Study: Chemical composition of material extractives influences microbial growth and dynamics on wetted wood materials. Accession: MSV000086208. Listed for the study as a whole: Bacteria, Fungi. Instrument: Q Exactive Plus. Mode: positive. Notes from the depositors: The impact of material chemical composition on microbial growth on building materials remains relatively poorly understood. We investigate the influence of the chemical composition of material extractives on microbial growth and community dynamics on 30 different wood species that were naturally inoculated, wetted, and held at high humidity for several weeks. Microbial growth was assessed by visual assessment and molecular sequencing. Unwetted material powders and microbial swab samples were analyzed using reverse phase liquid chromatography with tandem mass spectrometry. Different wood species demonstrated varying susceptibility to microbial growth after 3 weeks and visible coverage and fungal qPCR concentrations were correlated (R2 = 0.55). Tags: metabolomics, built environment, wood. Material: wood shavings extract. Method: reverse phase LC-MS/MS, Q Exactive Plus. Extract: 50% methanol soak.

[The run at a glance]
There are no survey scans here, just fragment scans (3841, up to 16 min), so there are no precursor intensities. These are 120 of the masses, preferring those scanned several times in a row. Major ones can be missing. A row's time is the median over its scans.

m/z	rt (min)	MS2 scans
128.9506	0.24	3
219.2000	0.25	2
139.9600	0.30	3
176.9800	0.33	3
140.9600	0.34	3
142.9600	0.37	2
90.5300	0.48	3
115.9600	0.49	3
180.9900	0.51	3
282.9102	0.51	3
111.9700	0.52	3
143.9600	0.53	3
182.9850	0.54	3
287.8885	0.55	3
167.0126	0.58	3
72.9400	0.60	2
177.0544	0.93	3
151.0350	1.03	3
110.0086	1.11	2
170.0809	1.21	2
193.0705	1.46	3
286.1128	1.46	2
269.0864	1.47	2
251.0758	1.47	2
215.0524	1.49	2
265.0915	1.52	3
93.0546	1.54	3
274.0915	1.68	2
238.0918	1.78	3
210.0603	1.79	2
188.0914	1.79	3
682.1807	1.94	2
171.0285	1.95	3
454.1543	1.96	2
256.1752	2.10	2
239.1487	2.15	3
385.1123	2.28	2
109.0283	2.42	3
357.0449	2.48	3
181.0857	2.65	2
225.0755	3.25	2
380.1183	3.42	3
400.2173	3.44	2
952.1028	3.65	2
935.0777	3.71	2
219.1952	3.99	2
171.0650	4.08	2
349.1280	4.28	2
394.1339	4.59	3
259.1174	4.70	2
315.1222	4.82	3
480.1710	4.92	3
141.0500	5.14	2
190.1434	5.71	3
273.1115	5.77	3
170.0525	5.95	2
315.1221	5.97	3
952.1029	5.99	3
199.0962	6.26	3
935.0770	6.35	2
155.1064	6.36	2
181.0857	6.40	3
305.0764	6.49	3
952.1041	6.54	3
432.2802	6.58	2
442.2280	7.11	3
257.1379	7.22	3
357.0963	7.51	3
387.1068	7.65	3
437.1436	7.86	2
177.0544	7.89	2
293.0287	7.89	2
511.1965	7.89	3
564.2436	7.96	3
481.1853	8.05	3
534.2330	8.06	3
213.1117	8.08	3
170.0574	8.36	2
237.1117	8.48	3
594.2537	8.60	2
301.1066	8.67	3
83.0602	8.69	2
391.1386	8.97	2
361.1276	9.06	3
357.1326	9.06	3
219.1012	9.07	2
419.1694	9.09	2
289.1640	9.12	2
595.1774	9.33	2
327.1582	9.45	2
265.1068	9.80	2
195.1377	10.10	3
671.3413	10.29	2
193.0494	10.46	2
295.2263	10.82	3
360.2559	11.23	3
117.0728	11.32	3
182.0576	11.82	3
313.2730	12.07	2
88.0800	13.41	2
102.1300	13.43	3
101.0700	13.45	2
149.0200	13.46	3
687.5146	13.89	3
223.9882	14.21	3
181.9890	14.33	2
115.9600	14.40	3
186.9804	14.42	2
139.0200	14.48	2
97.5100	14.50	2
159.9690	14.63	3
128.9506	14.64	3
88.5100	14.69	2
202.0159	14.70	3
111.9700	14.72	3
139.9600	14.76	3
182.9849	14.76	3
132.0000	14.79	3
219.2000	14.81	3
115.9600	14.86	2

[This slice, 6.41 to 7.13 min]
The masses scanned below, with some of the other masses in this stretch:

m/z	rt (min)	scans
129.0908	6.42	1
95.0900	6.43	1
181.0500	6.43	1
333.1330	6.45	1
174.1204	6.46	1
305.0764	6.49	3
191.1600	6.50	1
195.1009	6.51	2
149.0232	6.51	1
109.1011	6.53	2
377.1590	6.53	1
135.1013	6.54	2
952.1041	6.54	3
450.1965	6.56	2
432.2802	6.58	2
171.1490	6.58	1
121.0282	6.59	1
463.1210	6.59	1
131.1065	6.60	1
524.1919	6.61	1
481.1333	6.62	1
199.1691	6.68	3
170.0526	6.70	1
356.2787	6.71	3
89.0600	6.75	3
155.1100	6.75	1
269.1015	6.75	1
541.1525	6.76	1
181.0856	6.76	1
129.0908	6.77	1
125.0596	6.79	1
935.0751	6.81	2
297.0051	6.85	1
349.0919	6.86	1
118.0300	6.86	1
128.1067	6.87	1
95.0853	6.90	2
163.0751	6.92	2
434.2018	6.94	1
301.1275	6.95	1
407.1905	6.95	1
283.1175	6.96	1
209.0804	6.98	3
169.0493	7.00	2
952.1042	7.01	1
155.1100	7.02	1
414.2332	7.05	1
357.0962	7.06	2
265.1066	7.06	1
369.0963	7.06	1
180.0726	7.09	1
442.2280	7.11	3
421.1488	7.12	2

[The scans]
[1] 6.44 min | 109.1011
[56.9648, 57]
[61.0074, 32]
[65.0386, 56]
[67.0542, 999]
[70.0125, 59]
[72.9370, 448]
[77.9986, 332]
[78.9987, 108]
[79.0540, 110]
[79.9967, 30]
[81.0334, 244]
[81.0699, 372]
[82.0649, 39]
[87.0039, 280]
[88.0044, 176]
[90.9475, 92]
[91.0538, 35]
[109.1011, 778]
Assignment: Ion formula probably C8H13+.

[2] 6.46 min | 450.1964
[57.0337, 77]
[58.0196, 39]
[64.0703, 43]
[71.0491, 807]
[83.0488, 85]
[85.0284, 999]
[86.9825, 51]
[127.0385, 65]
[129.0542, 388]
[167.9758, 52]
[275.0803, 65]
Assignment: Likely formula C19H28O11 ([M+NH4]+, ion C19H32NO11+).
Structure candidates for C19H28O11 [M+NH4]+, most likely first:
- COc1ccc(OC2OC(CO)C(O)C(O)C2OC2OC(C)C(O)C(O)C2O)cc1 0.07
- COc1ccc(OC2OC(COC3OC(C)C(O)C(O)C3O)C(O)C(O)C2O)cc1 (in silico) 0.04
- something else 0.89
Assigned peaks:
- m/z 129.0542 C6H9O3+
- m/z 127.0385 C6H7O3+
- m/z 85.0284 C4H5O2+
- m/z 83.0488 C5H7O+
- m/z 71.0491 C4H7O+
- m/z 57.0337 C3H5O+

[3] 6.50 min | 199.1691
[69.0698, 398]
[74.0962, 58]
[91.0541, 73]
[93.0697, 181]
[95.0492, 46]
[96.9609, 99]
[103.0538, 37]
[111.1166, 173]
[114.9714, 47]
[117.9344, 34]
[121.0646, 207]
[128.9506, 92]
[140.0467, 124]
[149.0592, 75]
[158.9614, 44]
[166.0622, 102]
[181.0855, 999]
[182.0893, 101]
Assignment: Likely formula C12H22O2 ([M+H]+, ion C12H23O2+). Some main peaks are unassigned, so the spectrum may be mixed.

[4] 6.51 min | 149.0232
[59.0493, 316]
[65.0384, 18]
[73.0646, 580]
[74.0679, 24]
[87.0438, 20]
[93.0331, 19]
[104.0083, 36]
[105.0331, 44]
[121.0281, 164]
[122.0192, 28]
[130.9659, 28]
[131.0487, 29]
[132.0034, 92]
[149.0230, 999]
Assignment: Ion formula probably C8H5O3+. This scan alone may not settle the call.

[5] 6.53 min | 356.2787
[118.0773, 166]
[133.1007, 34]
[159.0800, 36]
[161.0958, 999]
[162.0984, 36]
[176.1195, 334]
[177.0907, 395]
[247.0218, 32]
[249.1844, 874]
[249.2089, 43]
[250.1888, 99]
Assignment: Tentatively 1,4-bis(2-tert-butylperoxypropan-2-yl)benzene, CC(C)(C)OOC(C)(C)c1ccc(C(C)(C)OOC(C)(C)C)cc1 (C20H34O4, [M+NH4]+).
Structure candidates for C20H34O4 [M+NH4]+, most likely first:
- 1,4-bis(2-tert-butylperoxypropan-2-yl)benzene, CC(C)(C)OOC(C)(C)c1ccc(C(C)(C)OOC(C)(C)C)cc1 0.56
- something else 0.44
Assigned peaks:
- m/z 177.0907 C11H13O2+
- m/z 176.1195 C12H16O+•
- m/z 161.0958 C11H13O+
- m/z 118.0773 C9H10+•

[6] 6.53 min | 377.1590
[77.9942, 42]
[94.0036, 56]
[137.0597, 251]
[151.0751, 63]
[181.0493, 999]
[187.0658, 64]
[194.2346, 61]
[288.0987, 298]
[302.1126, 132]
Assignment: Likely formula C20H24O7 ([M+H]+, ion C20H25O7+).
Assigned peaks:
- m/z 302.1126 C17H18O5+•
- m/z 288.0987 C16H16O5+•
- m/z 181.0493 C9H9O4+
- m/z 151.0751 C9H11O2+
- m/z 137.0597 C8H9O2+

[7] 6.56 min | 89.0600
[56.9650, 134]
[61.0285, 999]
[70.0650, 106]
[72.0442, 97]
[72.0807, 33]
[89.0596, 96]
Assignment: Precursor loses C2H4 to 61.0285. By mass alone: 61.0285 C2H5O2+.

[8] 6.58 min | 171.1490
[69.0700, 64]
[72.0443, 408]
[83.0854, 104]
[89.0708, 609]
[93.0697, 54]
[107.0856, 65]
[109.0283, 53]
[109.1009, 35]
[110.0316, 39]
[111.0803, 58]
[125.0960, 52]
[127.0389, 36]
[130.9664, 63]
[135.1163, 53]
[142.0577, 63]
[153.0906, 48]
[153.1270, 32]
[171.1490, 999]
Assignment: Tentatively 3-Cyclohexyl-1,1-dimethylurea, CN(C)C(=O)NC1CCCCC1 or a related isomer (C9H18N2O, [M+H]+).
Structure candidates for C9H18N2O [M+H]+, most likely first:
- 3-Cyclohexyl-1,1-dimethylurea, CN(C)C(=O)NC1CCCCC1 0.30
- something else 0.70
Assigned peaks:
- m/z 171.1490 C9H19N2O+ (precursor)
- m/z 125.0960 C8H13O+ (loss of CH6N2)
- m/z 111.0803 C7H11O+ (loss of C2H8N2)
- m/z 109.1009 C8H13+ (loss of CH6N2O)
- m/z 107.0856 C8H11+
- m/z 93.0697 C7H9+
- m/z 89.0708 C3H9N2O+ (loss of C6H10)
- m/z 83.0854 C6H11+ (loss of C3H8N2O)
- m/z 72.0443 C3H6NO+ (loss of C6H13N)
- m/z 69.0700 C5H9+

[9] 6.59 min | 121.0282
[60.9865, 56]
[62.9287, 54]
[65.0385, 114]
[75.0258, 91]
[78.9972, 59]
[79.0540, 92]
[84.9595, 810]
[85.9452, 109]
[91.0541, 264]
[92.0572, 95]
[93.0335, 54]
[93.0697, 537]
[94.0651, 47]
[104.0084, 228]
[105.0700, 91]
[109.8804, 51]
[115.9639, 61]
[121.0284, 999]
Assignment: Ion formula probably C7H5O2+. Some main peaks are unassigned, so the spectrum may be mixed.

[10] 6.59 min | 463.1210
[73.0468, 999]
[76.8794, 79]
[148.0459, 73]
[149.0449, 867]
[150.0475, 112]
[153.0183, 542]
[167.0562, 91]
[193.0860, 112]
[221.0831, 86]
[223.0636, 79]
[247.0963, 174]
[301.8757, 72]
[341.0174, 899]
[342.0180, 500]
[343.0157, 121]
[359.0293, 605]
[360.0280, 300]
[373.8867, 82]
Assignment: Reads as siloxane background ion.

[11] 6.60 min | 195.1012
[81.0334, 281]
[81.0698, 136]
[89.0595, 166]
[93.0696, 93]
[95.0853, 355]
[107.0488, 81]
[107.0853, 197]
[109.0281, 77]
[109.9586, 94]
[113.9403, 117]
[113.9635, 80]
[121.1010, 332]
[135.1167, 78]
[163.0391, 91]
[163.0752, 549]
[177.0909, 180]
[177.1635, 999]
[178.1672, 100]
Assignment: Likely formula C11H14O3 ([M+H]+, ion C11H15O3+).
Assigned peaks:
- m/z 177.0909 C11H13O2+ (loss of H2O)
- m/z 163.0752 C10H11O2+ (loss of CH4O)
- m/z 121.1010 C9H13+ (loss of C2H2O3)
- m/z 109.0281 C6H5O2+ (loss of C5H10O)
- m/z 107.0853 C8H11+ (loss of C3H4O3)
- m/z 107.0488 C7H7O+ (loss of C4H8O2)
- m/z 95.0853 C7H11+
- m/z 93.0696 C7H9+
- m/z 81.0698 C6H9+
- m/z 81.0334 C5H5O+

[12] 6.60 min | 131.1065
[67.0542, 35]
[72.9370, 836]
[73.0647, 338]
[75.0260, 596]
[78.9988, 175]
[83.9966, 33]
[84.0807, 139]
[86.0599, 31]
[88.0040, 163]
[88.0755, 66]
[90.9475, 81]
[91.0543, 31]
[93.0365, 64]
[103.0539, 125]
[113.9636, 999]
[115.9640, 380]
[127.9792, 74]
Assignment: By mass alone: 88.0755 C4H10NO+, 84.0807 C5H10N+.

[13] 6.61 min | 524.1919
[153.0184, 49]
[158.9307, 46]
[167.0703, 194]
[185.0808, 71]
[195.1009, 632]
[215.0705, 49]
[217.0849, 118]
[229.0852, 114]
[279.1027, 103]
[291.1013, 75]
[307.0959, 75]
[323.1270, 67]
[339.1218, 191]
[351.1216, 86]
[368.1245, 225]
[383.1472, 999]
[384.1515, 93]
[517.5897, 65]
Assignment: Ranked ion formulas (unconfirmed): C28H30NO9+ 0.52. Assuming C28H30NO9+: assigned product ions: 383.1472 C22H23O6+, 351.1216 C21H19O5+, 339.1218 C20H19O5+, 323.1270 C20H19O4+, 307.0959 C19H15O4+, 291.1013 C19H15O3+, 279.1027 C18H15O3+, 229.0852 C14H13O3+, 217.0849 C13H13O3+, 215.0705 C13H11O3+, 195.1009 C11H15O3+, 185.0808 C9H13O4+, 167.0703 C9H11O3+, 153.0184 C7H5O4+.

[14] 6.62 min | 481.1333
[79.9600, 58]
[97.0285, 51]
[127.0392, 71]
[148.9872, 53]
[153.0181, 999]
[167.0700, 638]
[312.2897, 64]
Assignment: Likely formula C22H24O12 ([M+H]+, ion C22H25O12+).
Assigned peaks:
- m/z 167.0700 C9H11O3+
- m/z 153.0181 C7H5O4+
- m/z 127.0392 C6H7O3+
- m/z 97.0285 C5H5O2+

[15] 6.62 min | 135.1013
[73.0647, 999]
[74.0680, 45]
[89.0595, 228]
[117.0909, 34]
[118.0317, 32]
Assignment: [M+H]+ of C6H14O3, probably 2-(2-Ethoxyethoxy)ethanol, CCOCCOCCO. Likely class: Organooxygen compounds.
Structure candidates for C6H14O3 [M+H]+, most likely first:
- 2-(2-Ethoxyethoxy)ethanol, CCOCCOCCO 0.80
- something else 0.20
Assigned peaks:
- m/z 89.0595 C4H9O2+ (loss of C2H6O)
- m/z 73.0647 C4H9O+ (loss of C2H6O2)

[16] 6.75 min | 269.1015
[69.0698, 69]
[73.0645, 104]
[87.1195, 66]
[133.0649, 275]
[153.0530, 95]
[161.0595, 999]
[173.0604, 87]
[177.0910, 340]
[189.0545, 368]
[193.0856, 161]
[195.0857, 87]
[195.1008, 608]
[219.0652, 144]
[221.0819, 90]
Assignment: Likely formula C13H16O6 ([M+H]+, ion C13H17O6+).
Assigned peaks:
- m/z 219.0652 C12H11O4+
- m/z 195.1008 C11H15O3+ (loss of C2H2O3)
- m/z 193.0856 C11H13O3+ (loss of C2H4O3)
- m/z 189.0545 C11H9O3+
- m/z 177.0910 C11H13O2+ (loss of C2H4O4)
- m/z 173.0604 C11H9O2+
- m/z 161.0595 C10H9O2+
- m/z 133.0649 C9H9O+
- m/z 73.0645 C4H9O+
- m/z 69.0698 C5H9+

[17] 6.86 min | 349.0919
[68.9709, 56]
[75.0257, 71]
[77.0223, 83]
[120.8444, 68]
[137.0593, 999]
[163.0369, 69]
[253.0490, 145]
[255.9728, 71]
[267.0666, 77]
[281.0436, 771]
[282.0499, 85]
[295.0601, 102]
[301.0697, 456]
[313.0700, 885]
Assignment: Likely formula C17H16O8 ([M+H]+, ion C17H17O8+).
Assigned peaks:
- m/z 313.0700 C17H13O6+ (loss of 2 H2O)
- m/z 301.0697 C16H13O6+ (loss of CH4O2)
- m/z 295.0601 C17H11O5+ (loss of 3 H2O)
- m/z 281.0436 C16H9O5+
- m/z 253.0490 C15H9O4+
- m/z 137.0593 C8H9O2+
- m/z 77.0223 C2H5O3+

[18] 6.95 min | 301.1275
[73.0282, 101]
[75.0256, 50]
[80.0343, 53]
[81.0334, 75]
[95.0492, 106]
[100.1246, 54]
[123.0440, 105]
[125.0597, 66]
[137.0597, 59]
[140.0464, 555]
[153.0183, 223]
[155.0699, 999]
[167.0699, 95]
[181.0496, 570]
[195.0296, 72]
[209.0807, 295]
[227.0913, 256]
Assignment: Likely formula C14H20O7 ([M+H]+, ion C14H21O7+).
Structure candidates for C14H20O7 [M+H]+, most likely first:
- COc1cc(C(=O)CCO)cc(OC)c1OC(CO)CO (in silico) 0.08
- COc1cc(C(=O)CCOCC(O)CO)cc(OC)c1O (in silico) 0.06
- something else 0.86
Assigned peaks:
- m/z 227.0913 C11H15O5+ (loss of C3H6O2)
- m/z 209.0807 C11H13O4+ (loss of C3H8O3)
- m/z 181.0496 C9H9O4+
- m/z 167.0699 C9H11O3+
- m/z 155.0699 C8H11O3+
- m/z 153.0183 C7H5O4+
- m/z 140.0464 C7H8O3+•
- m/z 137.0597 C8H9O2+
- m/z 125.0597 C7H9O2+
- m/z 123.0440 C7H7O2+
- m/z 95.0492 C6H7O+
- m/z 81.0334 C5H5O+
- m/z 73.0282 C3H5O2+

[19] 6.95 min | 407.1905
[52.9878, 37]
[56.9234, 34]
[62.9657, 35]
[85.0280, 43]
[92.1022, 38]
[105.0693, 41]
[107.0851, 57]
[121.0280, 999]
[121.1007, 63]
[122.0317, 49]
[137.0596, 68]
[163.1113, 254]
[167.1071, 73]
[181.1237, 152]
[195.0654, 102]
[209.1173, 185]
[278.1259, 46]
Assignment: By mass alone: 167.1071 C10H15O2+, 121.1007 C9H13+, 107.0851 C8H11+.

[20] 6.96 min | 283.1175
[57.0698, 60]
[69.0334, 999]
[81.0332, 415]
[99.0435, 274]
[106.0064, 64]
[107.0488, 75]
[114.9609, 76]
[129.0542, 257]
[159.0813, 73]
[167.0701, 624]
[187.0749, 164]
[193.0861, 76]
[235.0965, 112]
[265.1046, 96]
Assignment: Likely formula C14H18O6 ([M+H]+, ion C14H19O6+).
Structure candidates for C14H18O6 [M+H]+, most likely first:
- COc1cc(C2OCC3C(O)OCC23)cc(OC)c1O 0.43
- something else 0.57
Assigned peaks:
- m/z 235.0965 C13H15O4+ (loss of CH4O2)
- m/z 193.0861 C11H13O3+ (loss of C3H6O3)
- m/z 187.0749 C12H11O2+
- m/z 167.0701 C9H11O3+
- m/z 129.0542 C6H9O3+
- m/z 107.0488 C7H7O+
- m/z 99.0435 C5H7O2+
- m/z 81.0332 C5H5O+
- m/z 69.0334 C4H5O+
- m/z 57.0698 C4H9+

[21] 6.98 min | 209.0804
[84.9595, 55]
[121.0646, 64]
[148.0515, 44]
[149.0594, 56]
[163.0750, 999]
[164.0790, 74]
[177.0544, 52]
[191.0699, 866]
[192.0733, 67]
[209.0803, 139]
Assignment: Ion formula C11H13O4+; adduct and structure open.
Assigned peaks:
- m/z 209.0803 C11H13O4+ (precursor)
- m/z 191.0699 C11H11O3+ (loss of H2O)
- m/z 177.0544 C10H9O3+ (loss of CH4O)
- m/z 163.0750 C10H11O2+ (loss of CH2O2)
- m/z 149.0594 C9H9O2+ (loss of C2H4O2)
- m/z 121.0646 C8H9O+ (loss of C3H4O3)

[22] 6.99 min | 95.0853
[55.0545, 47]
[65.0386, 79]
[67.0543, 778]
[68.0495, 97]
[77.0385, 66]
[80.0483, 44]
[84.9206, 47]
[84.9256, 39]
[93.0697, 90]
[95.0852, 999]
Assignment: Ion formula C7H11+; adduct and structure open.
Assigned peaks:
- m/z 95.0852 C7H11+ (precursor)
- m/z 67.0543 C5H7+ (loss of C2H4)
- m/z 65.0386 C5H5+ (loss of C2H6)
- m/z 55.0545 C4H7+ (loss of C3H4)

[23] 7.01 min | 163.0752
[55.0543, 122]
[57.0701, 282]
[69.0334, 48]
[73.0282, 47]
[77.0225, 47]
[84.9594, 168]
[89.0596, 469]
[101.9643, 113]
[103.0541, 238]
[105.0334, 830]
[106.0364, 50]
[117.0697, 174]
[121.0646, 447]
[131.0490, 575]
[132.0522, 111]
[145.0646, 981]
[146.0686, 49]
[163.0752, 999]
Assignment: Ion formula C10H11O2+; adduct and structure open. Possibly formed in the source.
Assigned peaks:
- m/z 163.0752 C10H11O2+ (precursor)
- m/z 145.0646 C10H9O+ (loss of H2O)
- m/z 131.0490 C9H7O+ (loss of CH4O)
- m/z 121.0646 C8H9O+ (loss of C2H2O)
- m/z 117.0697 C9H9+ (loss of CH2O2)
- m/z 105.0334 C7H5O+ (loss of C3H6O)
- m/z 103.0541 C8H7+ (loss of C2H4O2)
- m/z 73.0282 C3H5O2+ (loss of C7H6)
- m/z 69.0334 C4H5O+ (loss of C6H6O)
- m/z 55.0543 C4H7+

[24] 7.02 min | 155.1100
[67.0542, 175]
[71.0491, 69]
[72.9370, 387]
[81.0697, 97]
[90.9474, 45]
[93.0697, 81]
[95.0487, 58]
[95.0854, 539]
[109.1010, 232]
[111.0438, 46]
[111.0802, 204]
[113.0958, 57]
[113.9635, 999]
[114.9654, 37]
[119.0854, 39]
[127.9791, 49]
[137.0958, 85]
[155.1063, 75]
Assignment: Not annotated.

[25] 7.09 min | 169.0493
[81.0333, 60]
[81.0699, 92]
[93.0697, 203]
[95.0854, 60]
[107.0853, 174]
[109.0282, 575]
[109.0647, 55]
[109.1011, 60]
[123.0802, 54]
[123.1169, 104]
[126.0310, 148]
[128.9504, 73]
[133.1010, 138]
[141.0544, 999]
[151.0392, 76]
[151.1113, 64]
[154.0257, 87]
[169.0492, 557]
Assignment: Likely formula C8H8O4 ([M+H]+, ion C8H9O4+).
Structure candidates for C8H8O4 [M+H]+, most likely first:
- 2,6-Dimethoxyquinone, COC1=CC(=O)C=C(OC)C1=O 0.16
- 2,5-Dimethoxy-1,4-benzoquinone, COC1=CC(=O)C(OC)=CC1=O 0.10
- 4,5-dimethoxycyclohexa-3,5-diene-1,2-dione, COC1=CC(=O)C(=O)C=C1OC 0.04
- 3,5-dimethoxycyclohexa-3,5-diene-1,2-dione, COC1=CC(=O)C(=O)C(OC)=C1 0.04
- something else 0.66
Assigned peaks:
- m/z 169.0492 C8H9O4+ (precursor)
- m/z 151.0392 C8H7O3+ (loss of H2O)
- m/z 141.0544 C7H9O3+ (loss of CO)
- m/z 126.0310 C6H6O3+•
- m/z 109.0282 C6H5O2+ (loss of C2H4O2)
- m/z 81.0699 C6H9+ (loss of C2O4)
- m/z 81.0333 C5H5O+ (loss of C3H4O3)

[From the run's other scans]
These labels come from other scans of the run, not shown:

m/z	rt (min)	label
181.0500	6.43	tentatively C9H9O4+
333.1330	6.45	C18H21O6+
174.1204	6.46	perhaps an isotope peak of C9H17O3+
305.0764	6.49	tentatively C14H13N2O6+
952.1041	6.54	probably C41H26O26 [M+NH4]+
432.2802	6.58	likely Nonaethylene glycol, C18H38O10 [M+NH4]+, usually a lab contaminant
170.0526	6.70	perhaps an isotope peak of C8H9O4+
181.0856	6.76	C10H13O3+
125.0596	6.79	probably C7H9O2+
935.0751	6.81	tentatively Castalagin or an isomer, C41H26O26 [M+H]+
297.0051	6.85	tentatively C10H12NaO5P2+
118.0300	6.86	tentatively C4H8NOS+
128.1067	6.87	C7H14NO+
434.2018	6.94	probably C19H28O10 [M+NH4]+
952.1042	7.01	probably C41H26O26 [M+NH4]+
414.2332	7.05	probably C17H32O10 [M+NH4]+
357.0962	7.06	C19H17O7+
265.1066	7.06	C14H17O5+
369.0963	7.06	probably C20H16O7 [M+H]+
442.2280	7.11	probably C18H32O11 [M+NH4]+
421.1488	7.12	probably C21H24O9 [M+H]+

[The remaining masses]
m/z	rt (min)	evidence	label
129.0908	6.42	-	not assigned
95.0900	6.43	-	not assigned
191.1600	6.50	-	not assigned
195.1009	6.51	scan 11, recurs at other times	probably C11H14O3 [M+H]+ (perhaps background, or a peak's tail)
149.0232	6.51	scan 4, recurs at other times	tentatively C8H5O3+ (perhaps background, or a peak's tail)
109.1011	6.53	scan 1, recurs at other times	tentatively C8H13+ (perhaps background, or a peak's tail)
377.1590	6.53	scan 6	probably C20H24O7 [M+H]+
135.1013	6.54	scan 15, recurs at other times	likely 2-(2-Ethoxyethoxy)ethanol, C6H14O3 [M+H]+, usually a lab contaminant (perhaps background, or a peak's tail)
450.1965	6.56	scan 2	probably C19H28O11 [M+NH4]+
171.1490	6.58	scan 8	tentatively 3-Cyclohexyl-1,1-dimethylurea or an isomer, C9H18N2O [M+H]+
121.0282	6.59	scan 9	tentatively C7H5O2+ (the spectrum may be mixed)
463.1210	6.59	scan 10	probably a siloxane background ion
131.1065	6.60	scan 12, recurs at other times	not assigned (perhaps background, or a peak's tail)
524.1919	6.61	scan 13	not assigned
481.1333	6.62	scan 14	probably C22H24O12 [M+H]+
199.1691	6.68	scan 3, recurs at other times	probably C12H22O2 [M+H]+ (the spectrum may be mixed) (perhaps background, or a peak's tail)
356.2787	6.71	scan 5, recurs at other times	tentatively 1,4-bis(2-tert-butylperoxypropan-2-yl)benzene, C20H34O4 [M+NH4]+, usually a lab contaminant (perhaps background, or a peak's tail)
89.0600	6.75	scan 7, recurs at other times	not assigned (perhaps background, or a peak's tail)
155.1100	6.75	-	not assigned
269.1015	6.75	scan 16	probably C13H16O6 [M+H]+
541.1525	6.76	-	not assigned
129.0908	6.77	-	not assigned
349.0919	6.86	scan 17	probably C17H16O8 [M+H]+
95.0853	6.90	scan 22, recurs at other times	C7H11+ (perhaps background, or a peak's tail)
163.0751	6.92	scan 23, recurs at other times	C10H11O2+ (perhaps background, or a peak's tail)
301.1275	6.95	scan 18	probably C14H20O7 [M+H]+
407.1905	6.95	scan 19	not assigned
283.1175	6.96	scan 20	probably C14H18O6 [M+H]+
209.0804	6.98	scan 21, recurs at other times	C11H13O4+ (perhaps background, or a peak's tail)
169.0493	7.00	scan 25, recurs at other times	probably C8H8O4 [M+H]+ (perhaps background, or a peak's tail)
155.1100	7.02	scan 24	not assigned
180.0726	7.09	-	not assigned